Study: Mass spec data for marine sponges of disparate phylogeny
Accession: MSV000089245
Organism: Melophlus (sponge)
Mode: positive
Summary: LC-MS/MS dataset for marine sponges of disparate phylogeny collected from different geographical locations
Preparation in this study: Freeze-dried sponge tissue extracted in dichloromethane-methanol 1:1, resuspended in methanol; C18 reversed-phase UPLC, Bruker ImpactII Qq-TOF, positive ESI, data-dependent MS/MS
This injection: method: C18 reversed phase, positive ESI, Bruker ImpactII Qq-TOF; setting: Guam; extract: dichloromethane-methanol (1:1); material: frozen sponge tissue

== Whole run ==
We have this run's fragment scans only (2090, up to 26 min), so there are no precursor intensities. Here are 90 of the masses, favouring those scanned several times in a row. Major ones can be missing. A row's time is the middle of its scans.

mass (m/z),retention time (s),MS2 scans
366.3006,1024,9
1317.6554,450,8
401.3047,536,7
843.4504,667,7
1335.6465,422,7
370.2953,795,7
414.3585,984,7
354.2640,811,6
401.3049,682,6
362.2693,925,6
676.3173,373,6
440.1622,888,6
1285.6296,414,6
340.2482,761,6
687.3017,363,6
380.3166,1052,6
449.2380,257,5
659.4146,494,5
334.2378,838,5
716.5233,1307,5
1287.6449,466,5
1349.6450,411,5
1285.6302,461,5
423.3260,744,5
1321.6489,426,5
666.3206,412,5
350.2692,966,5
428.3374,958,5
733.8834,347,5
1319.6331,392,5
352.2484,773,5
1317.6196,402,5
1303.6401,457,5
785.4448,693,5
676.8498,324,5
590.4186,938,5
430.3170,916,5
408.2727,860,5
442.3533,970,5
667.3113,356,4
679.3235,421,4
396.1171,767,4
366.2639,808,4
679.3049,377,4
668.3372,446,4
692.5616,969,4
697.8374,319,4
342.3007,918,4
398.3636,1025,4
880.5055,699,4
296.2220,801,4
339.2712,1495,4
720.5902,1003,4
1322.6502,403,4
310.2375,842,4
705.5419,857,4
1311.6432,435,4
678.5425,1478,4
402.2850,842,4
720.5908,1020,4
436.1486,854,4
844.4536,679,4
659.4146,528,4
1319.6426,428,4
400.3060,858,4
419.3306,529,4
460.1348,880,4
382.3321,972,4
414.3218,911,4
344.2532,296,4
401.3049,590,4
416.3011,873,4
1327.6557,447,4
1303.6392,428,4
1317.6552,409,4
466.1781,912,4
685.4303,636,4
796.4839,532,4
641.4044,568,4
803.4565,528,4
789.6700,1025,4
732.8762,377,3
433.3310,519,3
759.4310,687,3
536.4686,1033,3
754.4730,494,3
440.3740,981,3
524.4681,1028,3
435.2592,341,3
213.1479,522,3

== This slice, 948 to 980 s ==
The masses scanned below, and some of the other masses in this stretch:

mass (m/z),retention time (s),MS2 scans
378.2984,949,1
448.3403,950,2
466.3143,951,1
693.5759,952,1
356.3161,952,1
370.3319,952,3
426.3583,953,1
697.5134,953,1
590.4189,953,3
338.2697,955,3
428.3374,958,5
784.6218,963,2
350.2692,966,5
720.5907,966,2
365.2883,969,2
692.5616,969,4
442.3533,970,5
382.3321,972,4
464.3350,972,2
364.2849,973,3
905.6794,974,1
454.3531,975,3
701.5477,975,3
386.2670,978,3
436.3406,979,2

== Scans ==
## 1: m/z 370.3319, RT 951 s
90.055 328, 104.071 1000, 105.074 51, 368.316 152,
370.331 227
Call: Likely formula C22H43NO3 ([M+H]+, ion C22H44NO3+). (p = 0.99).
Peaks:
370.331 C22H44NO3+ (precursor)
104.071 C4H10NO2+
90.055 C3H8NO2+

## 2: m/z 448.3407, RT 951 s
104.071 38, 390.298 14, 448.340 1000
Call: Ion formula C25H47NNaO4+; adduct and structure open. Another ion of the same compound would help confirm this. (p = 0.96).
Peaks:
448.340 C25H47NNaO4+ (precursor)
104.071 C4H10NO2+

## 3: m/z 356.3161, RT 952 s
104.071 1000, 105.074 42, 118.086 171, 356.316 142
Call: Likely formula C21H41NO3 ([M+H]+, ion C21H42NO3+). (p = 0.97). Class: Carboxylic acids and derivatives.
Peaks:
356.316 C21H42NO3+ (precursor)
118.086 C5H12NO2+
104.071 C4H10NO2+

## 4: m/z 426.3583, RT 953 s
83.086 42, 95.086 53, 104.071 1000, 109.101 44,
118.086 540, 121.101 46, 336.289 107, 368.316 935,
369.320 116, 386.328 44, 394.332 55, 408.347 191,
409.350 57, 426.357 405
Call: Ion formula C25H48NO4+; adduct and structure open. (p = 0.98).
Peaks:
426.357 C25H48NO4+ (precursor)
408.347 C25H46NO3+ (H2O lost)
394.332 C24H44NO3+ (CH4O lost)
386.328 C22H44NO4+ (C3H4 lost)
368.316 C22H42NO3+ (C3H6O lost)
336.289 C21H38NO2+ (C4H10O2 lost)
121.101 C9H13+
118.086 C5H12NO2+
109.101 C8H13+
104.071 C4H10NO2+
95.086 C7H11+
83.086 C6H11+

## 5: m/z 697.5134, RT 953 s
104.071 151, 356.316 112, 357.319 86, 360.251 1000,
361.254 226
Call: Tentatively CCCCCCCCCCCCCC(=O)c1c(O)c(C)n(C)c1O or a related isomer (C20H35NO3, [2M+Na]+). (p = 0.55). Class: Organooxygen compounds. Another ion of the same compound would help confirm this.
Peaks:
356.316 C21H42NO3+
104.071 C4H10NO2+

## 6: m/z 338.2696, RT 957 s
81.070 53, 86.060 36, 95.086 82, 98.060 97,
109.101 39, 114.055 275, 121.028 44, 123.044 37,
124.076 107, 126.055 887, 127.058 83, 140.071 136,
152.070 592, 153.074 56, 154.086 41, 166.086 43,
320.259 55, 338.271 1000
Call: [M+H]+ of C20H35NO3; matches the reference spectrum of CCCCCCCCCCCCCC(=O)c1c(O)c(C)n(C)c1O. Chain isomers are possible.
Peaks:
338.271 C20H36NO3+ (precursor)
320.259 C20H34NO2+ (H2O lost)
166.086 C9H12NO2+ (C11H24O lost)
154.086 C8H12NO2+ (C12H24O lost)
152.070 C8H10NO2+ (C12H26O lost)
140.071 C7H10NO2+ (C13H26O lost)
124.076 C7H10NO+
123.044 C7H7O2+
121.028 C7H5O2+
114.055 C5H8NO2+
109.101 C8H13+
98.060 C5H8NO+
95.086 C7H11+
86.060 C4H8NO+
81.070 C6H9+

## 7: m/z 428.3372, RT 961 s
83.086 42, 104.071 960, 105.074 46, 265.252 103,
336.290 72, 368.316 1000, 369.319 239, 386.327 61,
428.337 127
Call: Likely formula C24H45NO5 ([M+H]+, ion C24H46NO5+). (p = 0.70).
Peaks:
428.337 C24H46NO5+ (precursor)
386.327 C22H44NO4+ (C2H2O lost)
368.316 C22H42NO3+ (C2H4O2 lost)
336.290 C21H38NO2+ (C3H8O3 lost)
265.252 C18H33O+ (C6H13NO4 lost)
104.071 C4H10NO2+
83.086 C6H11+

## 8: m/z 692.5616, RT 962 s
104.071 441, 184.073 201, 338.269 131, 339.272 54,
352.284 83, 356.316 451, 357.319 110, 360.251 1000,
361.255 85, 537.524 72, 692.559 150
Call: Likely formula C38H78NO7P ([M+H]+, ion C38H79NO7P+). (p = 0.76). Class: Glycerophospholipids. A better scan would help confirm this.
Peaks:
692.559 C38H79NO7P+ (precursor)
537.524 C35H69O3+ (C3H10NO4P lost)
360.251 C22H34NO3+
356.316 C21H42NO3+
352.284 C21H38NO3+
338.269 C20H36NO3+
184.073 C5H15NO4P+
104.071 C4H10NO2+

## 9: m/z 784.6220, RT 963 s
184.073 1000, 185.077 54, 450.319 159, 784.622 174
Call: Ion formula C45H87NO7P+; adduct and structure open. (p = 0.94). Class: Glycerophospholipids.
Peaks:
784.622 C45H87NO7P+ (precursor)
184.073 C5H15NO4P+

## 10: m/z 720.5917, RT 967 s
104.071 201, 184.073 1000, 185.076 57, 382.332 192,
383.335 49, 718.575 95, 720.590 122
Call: Level 3: PC O-32:0 | C40H82NO7P | [M+H]+.
Peaks:
720.590 C40H83NO7P+ (precursor)
382.332 C23H44NO3+
184.073 C5H15NO4P+
104.071 C4H10NO2+

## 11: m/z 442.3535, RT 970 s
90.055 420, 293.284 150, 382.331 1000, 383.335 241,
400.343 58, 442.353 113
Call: Likely formula C25H47NO5 ([M+H]+, ion C25H48NO5+). (p = 0.99).
Peaks:
442.353 C25H48NO5+ (precursor)
400.343 C23H46NO4+ (C2H2O lost)
382.331 C23H44NO3+ (C2H4O2 lost)
293.284 C20H37O+ (C5H11NO4 lost)
90.055 C3H8NO2+
Chance of each structure for C25H47NO5 [M+H]+:
CCCCCCCCCCCCCCCCCC(CC(=O)NC(C)C(=O)O)OC(C)=O (in silico), p=0.16
something else, p=0.84

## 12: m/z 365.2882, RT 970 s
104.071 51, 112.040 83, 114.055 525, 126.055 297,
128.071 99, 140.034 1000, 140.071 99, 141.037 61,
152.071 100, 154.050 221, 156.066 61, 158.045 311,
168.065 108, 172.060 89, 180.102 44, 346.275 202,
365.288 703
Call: Likely formula C22H37NO3 ([M+H]+, ion C22H38NO3+). The selected precursor is its M+1 isotope peak. (p = 0.74)

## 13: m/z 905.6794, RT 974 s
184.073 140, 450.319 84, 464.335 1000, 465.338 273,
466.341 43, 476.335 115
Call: Comes out with scan 11, and together they fit one molecule, C25H47NO5, as [M+H]+ there and [2M+Na]+ here. So this ion is probably C50H94N2NaO10+.

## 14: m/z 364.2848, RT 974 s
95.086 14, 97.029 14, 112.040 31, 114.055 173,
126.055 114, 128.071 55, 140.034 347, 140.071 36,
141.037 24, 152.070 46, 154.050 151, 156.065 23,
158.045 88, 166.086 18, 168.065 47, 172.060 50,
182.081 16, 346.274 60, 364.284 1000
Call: Likely formula C22H37NO3 ([M+H]+, ion C22H38NO3+). (p = 0.82).
Peaks:
364.284 C22H38NO3+ (precursor)
346.274 C22H36NO2+ (H2O lost)
182.081 C9H12NO3+ (C13H26 lost)
168.065 C8H10NO3+ (C14H28 lost)
166.086 C9H12NO2+ (C13H26O lost)
156.065 C7H10NO3+
154.050 C7H8NO3+
152.070 C8H10NO2+
140.071 C7H10NO2+
140.034 C6H6NO3+
128.071 C6H10NO2+
114.055 C5H8NO2+
112.040 C5H6NO2+
97.029 C5H5O2+
95.086 C7H11+

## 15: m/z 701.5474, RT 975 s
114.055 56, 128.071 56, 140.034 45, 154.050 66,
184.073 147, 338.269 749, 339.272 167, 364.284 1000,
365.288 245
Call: Tentative composition C40H78O7P+. Another ion of the same compound would help confirm this.

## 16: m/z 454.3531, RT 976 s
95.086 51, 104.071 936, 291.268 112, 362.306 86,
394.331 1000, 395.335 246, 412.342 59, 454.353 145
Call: Likely formula C26H47NO5 ([M+H]+, ion C26H48NO5+). (p = 0.74).
Peaks:
454.353 C26H48NO5+ (precursor)
412.342 C24H46NO4+ (C2H2O lost)
394.331 C24H44NO3+ (C2H4O2 lost)
362.306 C23H40NO2+ (C3H8O3 lost)
291.268 C20H35O+ (C6H13NO4 lost)
104.071 C4H10NO2+
95.086 C7H11+

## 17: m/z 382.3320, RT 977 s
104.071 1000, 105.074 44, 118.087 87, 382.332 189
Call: Tentatively the lipid FA 20:1 amide of alanine (C23H43NO3, [M+H]+). (p = 0.78).
Peaks:
382.332 C23H44NO3+ (precursor)
118.087 C5H12NO2+
104.071 C4H10NO2+

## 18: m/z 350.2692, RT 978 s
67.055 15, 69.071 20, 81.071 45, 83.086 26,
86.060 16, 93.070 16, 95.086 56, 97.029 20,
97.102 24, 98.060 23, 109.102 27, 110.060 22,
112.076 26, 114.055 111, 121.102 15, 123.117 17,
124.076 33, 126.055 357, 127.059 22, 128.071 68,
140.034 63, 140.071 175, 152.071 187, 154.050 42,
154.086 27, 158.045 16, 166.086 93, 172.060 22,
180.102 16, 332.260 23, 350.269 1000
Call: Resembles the [M+H]+ spectrum of a known compound (CCCCCCCCCCCCCCCC(=O)c1c(O)c(C)n(C)c1O, m/z 366.3003); the precursor differs by -CH4. 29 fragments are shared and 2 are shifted. So [M+H]+ of C21H35NO3. Treat the relationship as a lead only.
Peaks:
350.269 C21H36NO3+ (precursor)
332.260 C21H34NO2+ (H2O lost)
180.102 C10H14NO2+ (C11H22O lost)
166.086 C9H12NO2+ (C12H24O lost)
154.086 C8H12NO2+ (C13H24O lost)
152.071 C8H10NO2+ (C13H26O lost)
140.071 C7H10NO2+
128.071 C6H10NO2+
124.076 C7H10NO+
123.117 C9H15+
114.055 C5H8NO2+
112.076 C6H10NO+
110.060 C6H8NO+
109.102 C8H13+
98.060 C5H8NO+
97.102 C7H13+
97.029 C5H5O2+
95.086 C7H11+
93.070 C7H9+
86.060 C4H8NO+
83.086 C6H11+
81.071 C6H9+
69.071 C5H9+
67.055 C5H7+

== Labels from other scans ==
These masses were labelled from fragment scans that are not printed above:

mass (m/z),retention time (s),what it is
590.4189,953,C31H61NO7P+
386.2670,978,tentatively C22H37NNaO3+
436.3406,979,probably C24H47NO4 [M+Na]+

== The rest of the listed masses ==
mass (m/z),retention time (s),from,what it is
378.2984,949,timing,probably [M+Na]+ of the molecule that gives 356.3161 (C21H41NO3)
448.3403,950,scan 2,probably C25H47NNaO4+
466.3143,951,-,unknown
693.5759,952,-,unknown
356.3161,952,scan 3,probably C21H41NO3 [M+H]+
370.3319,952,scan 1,probably C22H43NO3 [M+H]+
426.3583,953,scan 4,C25H48NO4+
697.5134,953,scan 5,"tentatively CCCCCCCCCCCCCC(=O)c1c(O)c(C)n(C)c1O or an isomer, C20H35NO3 [2M+Na]+"
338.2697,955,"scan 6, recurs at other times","putatively CCCCCCCCCCCCCC(=O)c1c(O)c(C)n(C)c1O or an isomer, C20H35NO3 [M+H]+ (perhaps background, or a peak's tail)"
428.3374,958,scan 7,probably C24H45NO5 [M+H]+
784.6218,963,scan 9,C45H87NO7P+
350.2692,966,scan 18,probably C21H35NO3 [M+H]+
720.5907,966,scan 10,"PC O-32:0, C40H82NO7P [M+H]+"
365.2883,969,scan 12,perhaps an isotope peak of C22H38NO3+
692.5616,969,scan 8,probably C38H78NO7P [M+H]+
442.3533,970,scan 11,probably C25H47NO5 [M+H]+
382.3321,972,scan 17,"tentatively FA 20:1 amide of alanine, C23H43NO3 [M+H]+"
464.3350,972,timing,probably [M+Na]+ of the molecule that gives 442.3533 (C25H47NO5)
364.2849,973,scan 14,probably C22H37NO3 [M+H]+
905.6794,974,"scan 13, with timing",probably [2M+Na]+ of the molecule that gives 442.3533 (C25H47NO5)
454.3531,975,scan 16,probably C26H47NO5 [M+H]+
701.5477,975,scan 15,tentatively C40H78O7P+

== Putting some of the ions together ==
- At 952 s, 2 masses probably come from one molecule, C21H41NO3: 356.3161 [M+H]+ and 378.2984 [M+Na]+.
- At 970 s, 3 masses probably come from one molecule, C25H47NO5: 442.3533 [M+H]+, 464.3350 [M+Na]+ and 905.6794 [2M+Na]+.